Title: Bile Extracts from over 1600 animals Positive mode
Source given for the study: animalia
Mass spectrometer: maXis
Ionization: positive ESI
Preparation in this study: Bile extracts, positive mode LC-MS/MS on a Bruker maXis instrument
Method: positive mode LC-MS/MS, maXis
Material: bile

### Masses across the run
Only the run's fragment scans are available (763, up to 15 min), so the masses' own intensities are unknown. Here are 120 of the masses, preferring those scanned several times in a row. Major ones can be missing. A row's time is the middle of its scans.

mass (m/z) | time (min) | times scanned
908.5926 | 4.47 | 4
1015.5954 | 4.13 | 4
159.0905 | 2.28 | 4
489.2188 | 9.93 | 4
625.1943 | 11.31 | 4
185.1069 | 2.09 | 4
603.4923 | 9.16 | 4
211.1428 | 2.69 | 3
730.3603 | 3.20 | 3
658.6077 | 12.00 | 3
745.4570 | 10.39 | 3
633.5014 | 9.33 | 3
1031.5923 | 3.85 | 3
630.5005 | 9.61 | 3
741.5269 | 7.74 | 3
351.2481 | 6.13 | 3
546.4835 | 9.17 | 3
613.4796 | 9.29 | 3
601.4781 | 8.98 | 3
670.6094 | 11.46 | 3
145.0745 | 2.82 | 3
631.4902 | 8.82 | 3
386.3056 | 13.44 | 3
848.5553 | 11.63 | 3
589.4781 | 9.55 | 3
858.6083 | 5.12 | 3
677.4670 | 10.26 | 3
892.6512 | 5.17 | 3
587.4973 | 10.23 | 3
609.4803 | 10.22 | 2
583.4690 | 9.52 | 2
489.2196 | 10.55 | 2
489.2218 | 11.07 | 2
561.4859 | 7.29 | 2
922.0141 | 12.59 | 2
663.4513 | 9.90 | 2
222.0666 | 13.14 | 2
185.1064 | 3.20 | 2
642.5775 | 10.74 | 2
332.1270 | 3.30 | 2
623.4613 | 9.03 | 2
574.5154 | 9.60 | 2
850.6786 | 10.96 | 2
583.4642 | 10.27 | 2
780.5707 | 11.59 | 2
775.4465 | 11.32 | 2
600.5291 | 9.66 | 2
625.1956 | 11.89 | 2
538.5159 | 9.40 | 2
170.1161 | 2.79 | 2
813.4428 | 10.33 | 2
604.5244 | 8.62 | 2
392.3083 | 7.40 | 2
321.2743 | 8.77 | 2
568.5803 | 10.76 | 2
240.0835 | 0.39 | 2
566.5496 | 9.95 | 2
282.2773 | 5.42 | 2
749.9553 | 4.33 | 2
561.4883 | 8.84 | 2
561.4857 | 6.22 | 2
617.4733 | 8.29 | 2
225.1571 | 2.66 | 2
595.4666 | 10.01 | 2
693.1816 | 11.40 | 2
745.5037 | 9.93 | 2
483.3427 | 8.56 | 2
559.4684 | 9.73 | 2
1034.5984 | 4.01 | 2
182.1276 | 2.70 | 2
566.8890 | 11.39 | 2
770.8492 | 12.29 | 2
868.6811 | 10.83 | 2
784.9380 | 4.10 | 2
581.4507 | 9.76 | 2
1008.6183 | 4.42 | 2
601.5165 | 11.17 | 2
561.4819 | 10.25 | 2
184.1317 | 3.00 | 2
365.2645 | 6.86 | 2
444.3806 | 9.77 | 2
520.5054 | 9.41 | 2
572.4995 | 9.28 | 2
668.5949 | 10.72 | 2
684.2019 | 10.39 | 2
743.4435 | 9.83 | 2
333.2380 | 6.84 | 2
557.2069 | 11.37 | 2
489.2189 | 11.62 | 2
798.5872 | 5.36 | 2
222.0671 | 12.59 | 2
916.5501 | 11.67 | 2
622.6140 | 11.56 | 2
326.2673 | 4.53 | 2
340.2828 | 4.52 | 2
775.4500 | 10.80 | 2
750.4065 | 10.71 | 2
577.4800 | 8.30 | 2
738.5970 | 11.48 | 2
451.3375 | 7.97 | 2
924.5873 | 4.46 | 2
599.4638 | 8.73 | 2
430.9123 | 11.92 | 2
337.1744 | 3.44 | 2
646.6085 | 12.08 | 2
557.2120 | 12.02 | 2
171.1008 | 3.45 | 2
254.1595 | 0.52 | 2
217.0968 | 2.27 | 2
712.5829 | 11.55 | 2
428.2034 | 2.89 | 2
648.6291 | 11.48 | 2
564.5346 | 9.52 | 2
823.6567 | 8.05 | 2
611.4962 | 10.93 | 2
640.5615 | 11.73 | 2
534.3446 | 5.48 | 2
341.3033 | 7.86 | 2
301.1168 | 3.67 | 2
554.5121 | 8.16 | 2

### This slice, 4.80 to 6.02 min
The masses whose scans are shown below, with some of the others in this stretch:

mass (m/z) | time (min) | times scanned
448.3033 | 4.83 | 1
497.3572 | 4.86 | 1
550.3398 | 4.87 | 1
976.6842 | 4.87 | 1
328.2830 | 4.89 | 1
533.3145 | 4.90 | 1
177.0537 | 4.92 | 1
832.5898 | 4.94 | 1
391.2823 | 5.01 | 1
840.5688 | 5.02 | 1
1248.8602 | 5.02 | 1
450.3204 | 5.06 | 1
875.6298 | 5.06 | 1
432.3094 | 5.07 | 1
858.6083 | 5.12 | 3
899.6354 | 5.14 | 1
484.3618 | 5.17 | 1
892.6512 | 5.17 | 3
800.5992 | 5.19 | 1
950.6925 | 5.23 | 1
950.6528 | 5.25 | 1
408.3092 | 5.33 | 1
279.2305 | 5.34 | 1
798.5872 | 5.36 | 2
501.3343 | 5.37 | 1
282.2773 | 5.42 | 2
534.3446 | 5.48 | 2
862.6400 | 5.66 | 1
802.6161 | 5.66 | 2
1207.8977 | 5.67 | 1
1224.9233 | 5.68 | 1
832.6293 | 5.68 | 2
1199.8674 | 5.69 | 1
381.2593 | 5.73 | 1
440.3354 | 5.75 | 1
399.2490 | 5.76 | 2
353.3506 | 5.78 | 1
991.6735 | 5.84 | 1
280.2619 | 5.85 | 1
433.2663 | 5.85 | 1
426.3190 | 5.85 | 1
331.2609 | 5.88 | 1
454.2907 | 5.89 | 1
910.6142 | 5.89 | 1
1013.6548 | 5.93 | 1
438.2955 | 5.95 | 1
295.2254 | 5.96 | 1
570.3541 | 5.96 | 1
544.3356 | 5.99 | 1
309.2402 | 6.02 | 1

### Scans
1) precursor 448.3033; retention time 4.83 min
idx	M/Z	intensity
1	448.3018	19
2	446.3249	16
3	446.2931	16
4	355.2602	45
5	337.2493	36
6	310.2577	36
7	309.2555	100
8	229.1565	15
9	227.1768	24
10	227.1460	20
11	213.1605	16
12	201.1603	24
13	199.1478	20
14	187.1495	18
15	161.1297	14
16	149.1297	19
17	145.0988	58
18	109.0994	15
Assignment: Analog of 12-Ketolithocholic acid (CC(CCC(=O)O)C1CCC2C3CCC4CC(O)CCC4(C)C3CC(=O)C12C); mass difference +57.0215, +C2H3NO. That gives C26H41NO5 ([M+H]+). The formula is firmer than the structure.
Peak formulas, by exact mass:
  448.3018 = C26H42NO5+ precursor
  355.2602 = C24H35O2+
  337.2493 = C24H33O+
  309.2555 = C23H33+
  229.1565 = C16H21O+
  227.1768 = C17H23+
  213.1605 = C16H21+
  201.1603 = C15H21+
  199.1478 = C15H19+
  161.1297 = C12H17+
  149.1297 = C11H17+
  145.0988 = C11H13+
  109.0994 = C8H13+

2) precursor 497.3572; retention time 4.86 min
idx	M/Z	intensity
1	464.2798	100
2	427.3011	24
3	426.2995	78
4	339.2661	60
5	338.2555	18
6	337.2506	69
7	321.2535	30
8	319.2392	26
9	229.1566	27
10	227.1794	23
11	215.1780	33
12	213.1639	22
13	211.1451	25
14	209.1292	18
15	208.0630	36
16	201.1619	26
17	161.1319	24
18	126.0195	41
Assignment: Best ion formula, uncertain: C27H49N2O6+. This ion alone may not settle the call.
Peak formulas, by exact mass:
  426.2995 = C27H40NO3+
  339.2661 = C24H35O+
  337.2506 = C24H33O+
  319.2392 = C24H31+
  229.1566 = C16H21O+
  227.1794 = C17H23+
  215.1780 = C16H23+
  213.1639 = C16H21+
  211.1451 = C16H19+
  209.1292 = C16H17+
  201.1619 = C15H21+
  161.1319 = C12H17+

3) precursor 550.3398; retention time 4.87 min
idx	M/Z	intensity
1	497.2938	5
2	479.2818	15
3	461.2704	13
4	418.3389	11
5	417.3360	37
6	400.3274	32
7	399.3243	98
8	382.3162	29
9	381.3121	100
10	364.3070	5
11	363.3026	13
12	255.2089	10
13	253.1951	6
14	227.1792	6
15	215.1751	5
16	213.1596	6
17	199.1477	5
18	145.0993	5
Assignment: [M+NH4]+ of C27H48O8S; probably CC(CCCC(C)(O)COS(=O)(=O)O)C1CCC2C3C(O)CC4CC(O)CCC4(C)C3CC(O)C12C or a near isomer. Class: Steroids and steroid derivatives.
Chance of each structure for C27H48O8S [M+NH4]+:
  CC(CCCC(C)(O)COS(=O)(=O)O)C1CCC2C3C(O)CC4CC(O)CCC4(C)C3CC(O)C12C, p=0.18
  5b-Cyprinol sulfate, CC(CCCC(CO)COS(=O)(=O)O)C1CCC2C3C(O)CC4CC(O)CCC4(C)C3CC(O)C12C, p=0.08
  none of these, p=0.74
Peak formulas, by exact mass:
  497.2938 = C27H45O6S+
  479.2818 = C27H43O5S+
  461.2704 = C27H41O4S+
  417.3360 = C24H49O3S+
  399.3243 = C24H47O2S+
  381.3121 = C24H45OS+
  363.3026 = C24H43S+
  255.2089 = C19H27+
  199.1477 = C15H19+
  145.0993 = C11H13+

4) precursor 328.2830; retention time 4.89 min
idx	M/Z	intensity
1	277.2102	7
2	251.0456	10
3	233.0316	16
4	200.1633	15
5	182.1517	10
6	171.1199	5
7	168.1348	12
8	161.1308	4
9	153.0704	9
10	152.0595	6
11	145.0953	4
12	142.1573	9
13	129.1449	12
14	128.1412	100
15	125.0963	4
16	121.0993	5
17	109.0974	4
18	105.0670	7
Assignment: Best ion formula, uncertain: C19H38NO3+.
Peak formulas, by exact mass:
  200.1633 = C11H22NO2+
  182.1517 = C11H20NO+
  161.1308 = C12H17+
  142.1573 = C9H20N+
  128.1412 = C8H18N+
  125.0963 = C8H13O+
  121.0993 = C9H13+

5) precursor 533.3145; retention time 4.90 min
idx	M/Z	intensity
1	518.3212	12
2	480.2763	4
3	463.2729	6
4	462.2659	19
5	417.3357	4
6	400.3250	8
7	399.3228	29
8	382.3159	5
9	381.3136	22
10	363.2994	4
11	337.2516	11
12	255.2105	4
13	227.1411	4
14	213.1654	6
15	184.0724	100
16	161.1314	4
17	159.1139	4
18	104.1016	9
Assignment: Elutes with scan 3, and together they fit one molecule, C27H48O8S, as [M+NH4]+ there and [M+H]+ here. Going by this scan only: Not annotated.

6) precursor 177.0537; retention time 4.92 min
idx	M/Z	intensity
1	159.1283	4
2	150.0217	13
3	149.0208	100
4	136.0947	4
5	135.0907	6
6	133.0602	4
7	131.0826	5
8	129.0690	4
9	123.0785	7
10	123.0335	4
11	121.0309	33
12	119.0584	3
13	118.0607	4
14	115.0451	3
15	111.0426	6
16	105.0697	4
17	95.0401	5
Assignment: Ion formula C10H9O3+; adduct and structure open. A better scan would help confirm this.
Chance of each structure for C10H10O4 [M+H-H2O]+:
  Monoethyl phthalate, CCOC(=O)c1ccccc1C(=O)O, p=0.32
  none of these, p=0.68
Peak formulas, by exact mass:
  149.0208 = C8H5O3+
  111.0426 = C6H7O2+
  105.0697 = C8H9+

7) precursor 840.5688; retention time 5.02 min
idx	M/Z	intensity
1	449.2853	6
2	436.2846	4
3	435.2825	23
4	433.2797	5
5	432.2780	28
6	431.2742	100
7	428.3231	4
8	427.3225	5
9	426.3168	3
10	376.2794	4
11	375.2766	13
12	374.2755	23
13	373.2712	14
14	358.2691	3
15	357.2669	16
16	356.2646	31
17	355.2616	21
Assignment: Best ion formula, uncertain: C48H80NaO10+. What was isolated is the M+1 isotope of that ion.

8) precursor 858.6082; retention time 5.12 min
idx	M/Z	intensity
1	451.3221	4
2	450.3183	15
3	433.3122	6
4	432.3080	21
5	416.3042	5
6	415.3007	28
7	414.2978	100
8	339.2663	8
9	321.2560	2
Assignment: Best ion formula, uncertain: C50H84NO10+. This ion alone may not settle the call.
Peak formulas, by exact mass:
  450.3183 = C26H44NO5+
  432.3080 = C26H42NO4+
  414.2978 = C26H40NO3+
  339.2663 = C24H35O+

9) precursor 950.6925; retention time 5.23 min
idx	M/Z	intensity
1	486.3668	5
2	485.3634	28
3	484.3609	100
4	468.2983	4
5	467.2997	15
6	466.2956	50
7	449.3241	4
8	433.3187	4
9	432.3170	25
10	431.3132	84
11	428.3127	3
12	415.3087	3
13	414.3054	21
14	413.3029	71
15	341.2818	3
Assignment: Ion C54H96NO12+, likely [2M+NH4]+ of C27H46O6; structure open. This ion alone may not settle the call.
Peak formulas, by exact mass:
  484.3609 = C27H50NO6+
  449.3241 = C27H45O5+
  431.3132 = C27H43O4+
  413.3029 = C27H41O3+

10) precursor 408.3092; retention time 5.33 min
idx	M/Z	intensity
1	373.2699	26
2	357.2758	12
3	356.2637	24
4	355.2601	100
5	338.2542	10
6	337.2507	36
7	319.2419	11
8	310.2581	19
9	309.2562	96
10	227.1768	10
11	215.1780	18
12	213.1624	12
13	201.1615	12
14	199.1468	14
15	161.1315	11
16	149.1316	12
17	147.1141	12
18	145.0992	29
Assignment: [M+NH4]+ of C24H38O4; best candidate, uncertain: 12-Ketolithocholic acid, CC(CCC(=O)O)C1CCC2C3CCC4CC(O)CCC4(C)C3CC(=O)C12C. Class: Steroids and steroid derivatives.
Chance of each structure for C24H38O4 [M+NH4]+:
  12-Ketolithocholic acid, CC(CCC(=O)O)C1CCC2C3CCC4CC(O)CCC4(C)C3CC(=O)C12C, p=0.56
  7beta-Hydroxy-12-oxo-5beta-cholan-24-oic Acid, CC(CCC(=O)O)C1CCC2C3C(O)CC4CCCCC4(C)C3CC(=O)C12C, p=0.07
  3a,7k-chenodeoxy-cholic-acid, CC(CCC(=O)O)C1CCC2C3C(=O)CC4CC(O)CCC4(C)C3CCC12C, p=0.06
  none of these, p=0.31
Peak formulas, by exact mass:
  373.2699 = C24H37O3+
  355.2601 = C24H35O2+
  337.2507 = C24H33O+
  319.2419 = C24H31+
  309.2562 = C23H33+
  215.1780 = C16H23+
  213.1624 = C16H21+
  201.1615 = C15H21+
  199.1468 = C15H19+
  161.1315 = C12H17+
  149.1316 = C11H17+
  147.1141 = C11H15+
  145.0992 = C11H13+

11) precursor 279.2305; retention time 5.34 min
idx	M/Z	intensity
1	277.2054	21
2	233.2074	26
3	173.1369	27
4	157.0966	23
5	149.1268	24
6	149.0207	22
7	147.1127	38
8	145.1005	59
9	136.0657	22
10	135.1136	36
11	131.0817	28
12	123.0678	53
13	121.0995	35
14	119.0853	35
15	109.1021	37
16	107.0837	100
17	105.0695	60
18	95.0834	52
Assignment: Best ion formula, uncertain: C18H31O2+.

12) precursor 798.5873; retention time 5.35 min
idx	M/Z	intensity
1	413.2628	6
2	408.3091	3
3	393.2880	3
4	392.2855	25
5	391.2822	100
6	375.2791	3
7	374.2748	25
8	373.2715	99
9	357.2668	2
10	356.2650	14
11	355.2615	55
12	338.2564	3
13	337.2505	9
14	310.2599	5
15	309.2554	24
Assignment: Appears at about the same time as scan 10, and the two masses fit one molecule, C24H38O4, as [M+NH4]+ there and [2M+NH4]+ here. That would make the ion C48H80NO8+.
Peak formulas, by exact mass:
  413.2628 = C26H37O4+
  391.2822 = C24H39O4+
  373.2715 = C24H37O3+
  355.2615 = C24H35O2+
  337.2505 = C24H33O+
  309.2554 = C23H33+

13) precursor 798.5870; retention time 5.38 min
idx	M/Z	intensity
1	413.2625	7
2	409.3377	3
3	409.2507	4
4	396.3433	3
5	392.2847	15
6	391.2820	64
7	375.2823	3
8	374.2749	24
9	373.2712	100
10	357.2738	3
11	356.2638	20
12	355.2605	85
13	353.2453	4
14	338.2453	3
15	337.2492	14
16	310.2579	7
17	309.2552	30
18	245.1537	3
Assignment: Comes out with scan 10, and together they fit one molecule, C24H38O4, as [M+NH4]+ there and [2M+NH4]+ here. So this ion is probably C48H80NO8+.
Peak formulas, by exact mass:
  413.2625 = C26H37O4+
  391.2820 = C24H39O4+
  373.2712 = C24H37O3+
  355.2605 = C24H35O2+
  337.2492 = C24H33O+
  309.2552 = C23H33+

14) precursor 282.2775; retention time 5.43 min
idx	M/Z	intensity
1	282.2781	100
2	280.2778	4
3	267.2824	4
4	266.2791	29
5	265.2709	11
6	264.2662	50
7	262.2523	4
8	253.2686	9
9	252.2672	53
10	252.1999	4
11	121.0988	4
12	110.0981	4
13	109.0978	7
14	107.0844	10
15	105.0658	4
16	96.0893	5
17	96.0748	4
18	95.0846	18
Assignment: Ion formula C18H36NO+; adduct and structure open. A better scan would help confirm this.
Peak formulas, by exact mass:
  282.2781 = C18H36NO+ precursor
  264.2662 = C18H34N+
  252.2672 = C17H34N+
  121.0988 = C9H13+
  107.0844 = C8H11+
  95.0846 = C7H11+

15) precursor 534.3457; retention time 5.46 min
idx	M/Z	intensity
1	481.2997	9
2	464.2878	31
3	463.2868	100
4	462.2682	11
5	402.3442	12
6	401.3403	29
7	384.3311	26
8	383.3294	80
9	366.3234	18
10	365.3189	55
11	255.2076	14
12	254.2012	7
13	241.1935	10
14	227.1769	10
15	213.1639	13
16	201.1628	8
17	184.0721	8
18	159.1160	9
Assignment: Best ion formula, uncertain: C27H52NO7S+.
Peak formulas, by exact mass:
  481.2997 = C27H45O5S+
  463.2868 = C27H43O4S+
  401.3403 = C24H49O2S+
  383.3294 = C24H47OS+
  365.3189 = C24H45S+
  255.2076 = C19H27+
  241.1935 = C18H25+
  227.1769 = C17H23+
  201.1628 = C15H21+
  159.1160 = C12H15+

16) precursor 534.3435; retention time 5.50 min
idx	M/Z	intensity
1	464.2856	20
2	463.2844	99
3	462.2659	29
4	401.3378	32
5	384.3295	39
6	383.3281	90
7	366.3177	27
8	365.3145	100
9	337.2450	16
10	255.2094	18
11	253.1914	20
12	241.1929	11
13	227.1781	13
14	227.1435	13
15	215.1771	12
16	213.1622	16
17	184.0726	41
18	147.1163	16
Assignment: By mass alone: 147.1163 C11H15+.

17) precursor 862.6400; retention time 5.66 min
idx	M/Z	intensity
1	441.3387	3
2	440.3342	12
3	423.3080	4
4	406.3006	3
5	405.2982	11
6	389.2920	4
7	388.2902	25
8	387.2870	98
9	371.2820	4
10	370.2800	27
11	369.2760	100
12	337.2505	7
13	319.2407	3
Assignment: Best ion formula, uncertain: C50H88NO10+. This ion alone may not settle the call.
Peak formulas, by exact mass:
  440.3342 = C25H46NO5+
  405.2982 = C25H41O4+
  387.2870 = C25H39O3+
  369.2760 = C25H37O2+
  337.2505 = C24H33O+

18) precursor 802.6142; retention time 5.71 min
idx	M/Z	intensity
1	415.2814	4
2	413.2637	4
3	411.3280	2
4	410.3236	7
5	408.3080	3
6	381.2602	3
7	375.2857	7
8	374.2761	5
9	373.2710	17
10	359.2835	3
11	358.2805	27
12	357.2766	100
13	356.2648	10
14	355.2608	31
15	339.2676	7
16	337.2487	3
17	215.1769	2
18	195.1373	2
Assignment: Ion formula C48H84NO8+; adduct and structure open. This ion alone may not settle the call.
Peak formulas, by exact mass:
  413.2637 = C26H37O4+
  410.3236 = C24H44NO4+
  375.2857 = C24H39O3+
  373.2710 = C24H37O3+
  357.2766 = C24H37O2+
  355.2608 = C24H35O2+
  339.2676 = C24H35O+

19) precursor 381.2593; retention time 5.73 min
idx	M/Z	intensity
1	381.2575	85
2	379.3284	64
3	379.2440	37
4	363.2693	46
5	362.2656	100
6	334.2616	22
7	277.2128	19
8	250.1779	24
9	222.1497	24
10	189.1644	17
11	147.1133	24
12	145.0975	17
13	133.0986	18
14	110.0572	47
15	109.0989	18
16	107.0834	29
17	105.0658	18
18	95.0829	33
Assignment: Best ion formula, uncertain: C20H38NaO5+. This ion alone may not settle the call.

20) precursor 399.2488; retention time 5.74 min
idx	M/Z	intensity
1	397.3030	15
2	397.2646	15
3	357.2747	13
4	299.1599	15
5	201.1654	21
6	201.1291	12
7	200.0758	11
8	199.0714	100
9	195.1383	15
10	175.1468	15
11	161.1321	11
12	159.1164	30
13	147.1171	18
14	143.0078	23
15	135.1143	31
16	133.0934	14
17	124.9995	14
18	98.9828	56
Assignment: [M+H]+ of C18H39O7P; best candidate, uncertain: Tri(butoxyethyl)phosphate, CCCCOCCOP(=O)(OCCOCCCC)OCCOCCCC.
Chance of each structure for C18H39O7P [M+H]+:
  Tri(butoxyethyl)phosphate, CCCCOCCOP(=O)(OCCOCCCC)OCCOCCCC, p=0.63
  tris[1-(2-methylpropoxy)ethyl] phosphate, CC(C)COC(C)OP(=O)(OC(C)OCC(C)C)OC(C)OCC(C)C, p=0.14
  none of these, p=0.23
Peak formulas, by exact mass:
  299.1599 = C12H28O6P+
  199.0714 = C6H16O5P+
  195.1383 = C12H19O2+
  175.1468 = C13H19+
  161.1321 = C12H17+
  159.1164 = C12H15+
  147.1171 = C11H15+
  143.0078 = C2H8O5P+
  135.1143 = C10H15+
  124.9995 = C2H6O4P+
  98.9828 = H4O4P+

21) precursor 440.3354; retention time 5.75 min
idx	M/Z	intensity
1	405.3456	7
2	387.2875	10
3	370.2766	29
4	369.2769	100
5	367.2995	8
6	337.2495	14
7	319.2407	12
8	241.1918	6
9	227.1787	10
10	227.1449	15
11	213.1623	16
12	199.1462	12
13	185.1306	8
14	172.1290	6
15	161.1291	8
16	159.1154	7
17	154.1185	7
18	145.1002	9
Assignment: [M+NH4]+ of C25H42O5; probably Cholic Acid, Methyl Ester, COC(=O)CCC(C)C1CCC2C3C(O)CC4CC(O)CCC4(C)C3CC(O)C12C or a near isomer. Class: Steroids and steroid derivatives.
Chance of each structure for C25H42O5 [M+NH4]+:
  Cholic Acid, Methyl Ester, COC(=O)CCC(C)C1CCC2C3C(O)CC4CC(O)CCC4(C)C3CC(O)C12C, p=0.09
  COC(=O)CCC(C)C1CC(O)C2C3C(O)CC4CC(O)CCC4(C)C3CCC12C, p=0.06
  none of these, p=0.85
Peak formulas, by exact mass:
  387.2875 = C25H39O3+
  369.2769 = C25H37O2+
  337.2495 = C24H33O+
  241.1918 = C18H25+
  227.1787 = C17H23+
  213.1623 = C16H21+
  199.1462 = C15H19+
  185.1306 = C14H17+
  159.1154 = C12H15+
  145.1002 = C11H13+

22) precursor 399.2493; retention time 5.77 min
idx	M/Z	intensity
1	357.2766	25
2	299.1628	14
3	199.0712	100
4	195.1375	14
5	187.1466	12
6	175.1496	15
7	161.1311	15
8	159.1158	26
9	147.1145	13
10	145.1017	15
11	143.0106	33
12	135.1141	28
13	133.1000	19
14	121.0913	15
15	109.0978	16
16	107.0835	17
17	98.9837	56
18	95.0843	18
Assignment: [M+H]+ of C18H39O7P; best candidate, uncertain: Tri(butoxyethyl)phosphate, CCCCOCCOP(=O)(OCCOCCCC)OCCOCCCC.
Chance of each structure for C18H39O7P [M+H]+:
  Tri(butoxyethyl)phosphate, CCCCOCCOP(=O)(OCCOCCCC)OCCOCCCC, p=0.58
  none of these, p=0.42
Peak formulas, by exact mass:
  199.0712 = C6H16O5P+
  195.1375 = C12H19O2+
  187.1466 = C14H19+
  161.1311 = C12H17+
  159.1158 = C12H15+
  147.1145 = C11H15+
  145.1017 = C11H13+
  135.1141 = C10H15+
  133.1000 = C10H13+
  107.0835 = C8H11+
  98.9837 = H4O4P+
  95.0843 = C7H11+

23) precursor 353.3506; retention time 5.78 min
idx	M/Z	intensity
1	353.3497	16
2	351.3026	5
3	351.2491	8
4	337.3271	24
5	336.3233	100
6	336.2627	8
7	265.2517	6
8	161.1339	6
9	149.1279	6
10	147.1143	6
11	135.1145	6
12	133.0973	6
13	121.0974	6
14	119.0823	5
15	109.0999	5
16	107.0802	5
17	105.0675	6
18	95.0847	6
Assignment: Probably FA 18:1 amide of putrescine, C22H44N2O, as [M+H]+.
Peak formulas, by exact mass:
  353.3497 = C22H45N2O+ precursor
  336.3233 = C22H42NO+
  265.2517 = C18H33O+
  147.1143 = C11H15+
  135.1145 = C10H15+
  109.0999 = C8H13+
  105.0675 = C8H9+
  95.0847 = C7H11+

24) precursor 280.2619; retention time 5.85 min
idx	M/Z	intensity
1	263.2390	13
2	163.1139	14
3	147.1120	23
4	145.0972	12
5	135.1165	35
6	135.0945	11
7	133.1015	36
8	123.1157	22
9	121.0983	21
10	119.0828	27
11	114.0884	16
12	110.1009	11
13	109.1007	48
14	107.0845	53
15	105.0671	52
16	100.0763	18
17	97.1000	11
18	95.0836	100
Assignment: Tentatively the lipid FA 18:2 amide (C18H33NO, [M+H]+).
Peak formulas, by exact mass:
  135.1165 = C10H15+
  133.1015 = C10H13+
  123.1157 = C9H15+
  109.1007 = C8H13+
  107.0845 = C8H11+
  100.0763 = C5H10NO+
  97.1000 = C7H13+
  95.0836 = C7H11+

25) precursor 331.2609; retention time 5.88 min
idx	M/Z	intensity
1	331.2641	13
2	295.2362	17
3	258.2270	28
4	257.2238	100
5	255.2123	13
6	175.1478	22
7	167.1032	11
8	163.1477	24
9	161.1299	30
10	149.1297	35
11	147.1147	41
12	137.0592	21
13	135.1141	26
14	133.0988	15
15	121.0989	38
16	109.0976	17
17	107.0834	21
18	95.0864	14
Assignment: Ion formula C22H35O2+; adduct and structure open.
Chance of each structure:
  CC(C(=O)O)C1CCC2C3CCC4=CCCCC4(C)C3CCC12C as [M+H]+, p=0.19
  Dinorlithocholic acid, CC(C(=O)O)C1CCC2C3CCC4CC(O)CCC4(C)C3CCC12C as [M+H-H2O]+, p=0.14
  none of these, p=0.67
Peak formulas, by exact mass:
  331.2641 = C22H35O2+ precursor
  257.2238 = C19H29+
  175.1478 = C13H19+
  163.1477 = C12H19+
  161.1299 = C12H17+
  149.1297 = C11H17+
  147.1147 = C11H15+
  137.0592 = C8H9O2+
  135.1141 = C10H15+
  133.0988 = C10H13+
  121.0989 = C9H13+
  107.0834 = C8H11+
  95.0864 = C7H11+

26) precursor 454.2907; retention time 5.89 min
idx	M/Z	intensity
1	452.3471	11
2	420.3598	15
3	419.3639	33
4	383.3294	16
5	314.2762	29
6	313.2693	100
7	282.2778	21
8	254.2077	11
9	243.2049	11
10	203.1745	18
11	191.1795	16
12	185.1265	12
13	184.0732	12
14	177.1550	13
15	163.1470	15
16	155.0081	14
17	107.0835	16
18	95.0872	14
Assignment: Best ion formula, uncertain: C21H45NO7P+. Class: Glycerophospholipids.
Peak formulas, by exact mass:
  313.2693 = C19H37O3+
  282.2778 = C18H36NO+
  254.2077 = C15H28NO2+
  191.1795 = C14H23+
  163.1470 = C12H19+
  155.0081 = C3H8O5P+
  107.0835 = C8H11+

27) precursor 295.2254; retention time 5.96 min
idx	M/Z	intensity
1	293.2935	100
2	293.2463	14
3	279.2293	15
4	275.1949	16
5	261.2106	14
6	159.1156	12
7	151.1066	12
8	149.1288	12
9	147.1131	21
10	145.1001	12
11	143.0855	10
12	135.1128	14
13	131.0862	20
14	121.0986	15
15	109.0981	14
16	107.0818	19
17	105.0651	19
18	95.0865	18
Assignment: Best ion formula, uncertain: C18H31O3+. Much of the strong signal is not assigned to this ion.

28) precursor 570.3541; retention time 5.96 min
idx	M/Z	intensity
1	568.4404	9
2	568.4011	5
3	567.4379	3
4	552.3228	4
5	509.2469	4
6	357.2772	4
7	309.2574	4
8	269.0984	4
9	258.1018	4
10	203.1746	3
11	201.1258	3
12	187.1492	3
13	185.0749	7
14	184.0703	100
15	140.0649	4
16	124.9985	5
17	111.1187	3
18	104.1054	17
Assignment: [M+H]+ of LPC 22:5, C30H52NO7P (rule-based lipid annotation).
Peak formulas, by exact mass:
  184.0703 = C5H15NO4P+
  124.9985 = C2H6O4P+
  104.1054 = C5H14NO+

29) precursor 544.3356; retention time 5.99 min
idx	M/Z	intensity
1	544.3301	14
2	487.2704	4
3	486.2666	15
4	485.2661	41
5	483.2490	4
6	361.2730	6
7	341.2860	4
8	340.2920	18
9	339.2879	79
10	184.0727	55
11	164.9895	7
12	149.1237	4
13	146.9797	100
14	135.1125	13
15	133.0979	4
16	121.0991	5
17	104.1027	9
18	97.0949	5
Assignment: Ion C26H52NNaO7P+, likely [M+Na]+ of C26H52NO7P; structure open. Class: Glycerophospholipids.
Peak formulas, by exact mass:
  544.3301 = C26H52NNaO7P+ precursor
  361.2730 = C23H37O3+
  146.9797 = C2H5NaO4P+

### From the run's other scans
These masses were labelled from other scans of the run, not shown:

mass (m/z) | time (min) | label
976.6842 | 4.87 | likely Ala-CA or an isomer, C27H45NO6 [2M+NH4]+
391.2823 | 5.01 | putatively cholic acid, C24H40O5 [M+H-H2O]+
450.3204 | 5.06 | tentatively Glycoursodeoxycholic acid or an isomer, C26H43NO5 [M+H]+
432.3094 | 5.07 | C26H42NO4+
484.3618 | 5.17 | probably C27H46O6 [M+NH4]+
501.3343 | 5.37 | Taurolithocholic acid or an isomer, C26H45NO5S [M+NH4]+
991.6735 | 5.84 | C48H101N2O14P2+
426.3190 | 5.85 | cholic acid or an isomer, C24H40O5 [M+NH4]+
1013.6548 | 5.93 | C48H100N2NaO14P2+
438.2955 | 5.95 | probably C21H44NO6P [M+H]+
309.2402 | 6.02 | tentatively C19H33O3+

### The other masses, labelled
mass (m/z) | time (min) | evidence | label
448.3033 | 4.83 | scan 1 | probably C26H41NO5 [M+H]+
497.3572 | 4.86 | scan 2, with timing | probably [M+NH4]+ of the molecule that gives 976.6842 (likely Ala-CA or an isomer)
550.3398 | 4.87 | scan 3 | likely CC(CCCC(C)(O)COS(=O)(=O)O)C1CCC2C3C(O)CC4CC(O)CCC4(C)C3CC(O)C12C or an isomer, C27H48O8S [M+NH4]+
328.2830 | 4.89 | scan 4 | tentatively C19H38NO3+
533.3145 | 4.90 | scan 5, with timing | probably [M+H]+ of the molecule that gives 550.3398 (C27H48O8S)
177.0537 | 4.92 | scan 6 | probably C10H9O3+
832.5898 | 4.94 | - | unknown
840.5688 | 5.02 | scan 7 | perhaps an isotope peak of C48H80NaO10+
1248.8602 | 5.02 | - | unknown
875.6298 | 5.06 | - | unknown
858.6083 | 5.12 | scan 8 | tentatively C50H84NO10+
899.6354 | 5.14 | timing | probably [2M+H]+ of the molecule that gives 450.3204 (tentatively Glycoursodeoxycholic acid or an isomer)
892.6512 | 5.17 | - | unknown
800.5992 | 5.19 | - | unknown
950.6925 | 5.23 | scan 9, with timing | probably [2M+NH4]+ of the molecule that gives 484.3618 (C27H46O6)
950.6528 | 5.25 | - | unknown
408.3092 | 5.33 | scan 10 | tentatively 12-Ketolithocholic acid, C24H38O4 [M+NH4]+
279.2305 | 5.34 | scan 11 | tentatively C18H31O2+
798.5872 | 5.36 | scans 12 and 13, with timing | probably [2M+NH4]+ of the molecule that gives 408.3092 (tentatively 12-Ketolithocholic acid)
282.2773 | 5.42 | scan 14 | probably C18H36NO+
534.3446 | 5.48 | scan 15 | tentatively C27H52NO7S+
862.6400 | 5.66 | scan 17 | tentatively C50H88NO10+
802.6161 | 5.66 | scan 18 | probably C48H84NO8+
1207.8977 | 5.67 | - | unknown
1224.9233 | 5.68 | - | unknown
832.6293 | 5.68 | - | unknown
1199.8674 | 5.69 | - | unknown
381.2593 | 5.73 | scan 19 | tentatively C20H38NaO5+
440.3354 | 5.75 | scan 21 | likely Cholic Acid, Methyl Ester or an isomer, C25H42O5 [M+NH4]+
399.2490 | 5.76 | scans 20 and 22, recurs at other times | tentatively Tri(butoxyethyl)phosphate, C18H39O7P [M+H]+, usually a lab contaminant (perhaps background, or a peak's tail)
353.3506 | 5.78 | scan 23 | likely FA 18:1 amide of putrescine, C22H44N2O [M+H]+
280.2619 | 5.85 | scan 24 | tentatively FA 18:2 amide, C18H33NO [M+H]+
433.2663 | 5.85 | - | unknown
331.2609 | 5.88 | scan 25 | C22H35O2+
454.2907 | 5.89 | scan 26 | tentatively C21H45NO7P+
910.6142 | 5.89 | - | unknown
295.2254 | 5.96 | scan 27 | tentatively C18H31O3+ (the spectrum may be mixed)
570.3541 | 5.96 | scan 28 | LPC 22:5, C30H52NO7P [M+H]+
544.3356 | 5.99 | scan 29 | probably C26H52NO7P [M+Na]+

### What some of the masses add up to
- At 4.87 min, 2 masses probably come from one molecule, likely CC(CCCC(C)(O)COS(=O)(=O)O)C1CCC2C3C(O)CC4CC(O)CCC4(C)C3CC(O)C12C or an isomer (C27H48O8S): 550.3398 [M+NH4]+ and 533.3145 [M+H]+.
- At 4.87 min, 2 masses probably come from one molecule, likely Ala-CA or an isomer (C27H45NO6): 976.6842 [2M+NH4]+ and 497.3572 [M+NH4]+.
- At 5.06 min, 2 masses probably come from one molecule, tentatively Glycoursodeoxycholic acid or an isomer (C26H43NO5): 450.3204 [M+H]+ and 899.6354 [2M+H]+.
- At 5.17 min, 2 masses probably come from one molecule, C27H46O6: 484.3618 [M+NH4]+ and 950.6925 [2M+NH4]+.
- At 5.33 min, 2 masses probably come from one molecule, tentatively 12-Ketolithocholic acid (C24H38O4): 408.3092 [M+NH4]+ and 798.5872 [2M+NH4]+.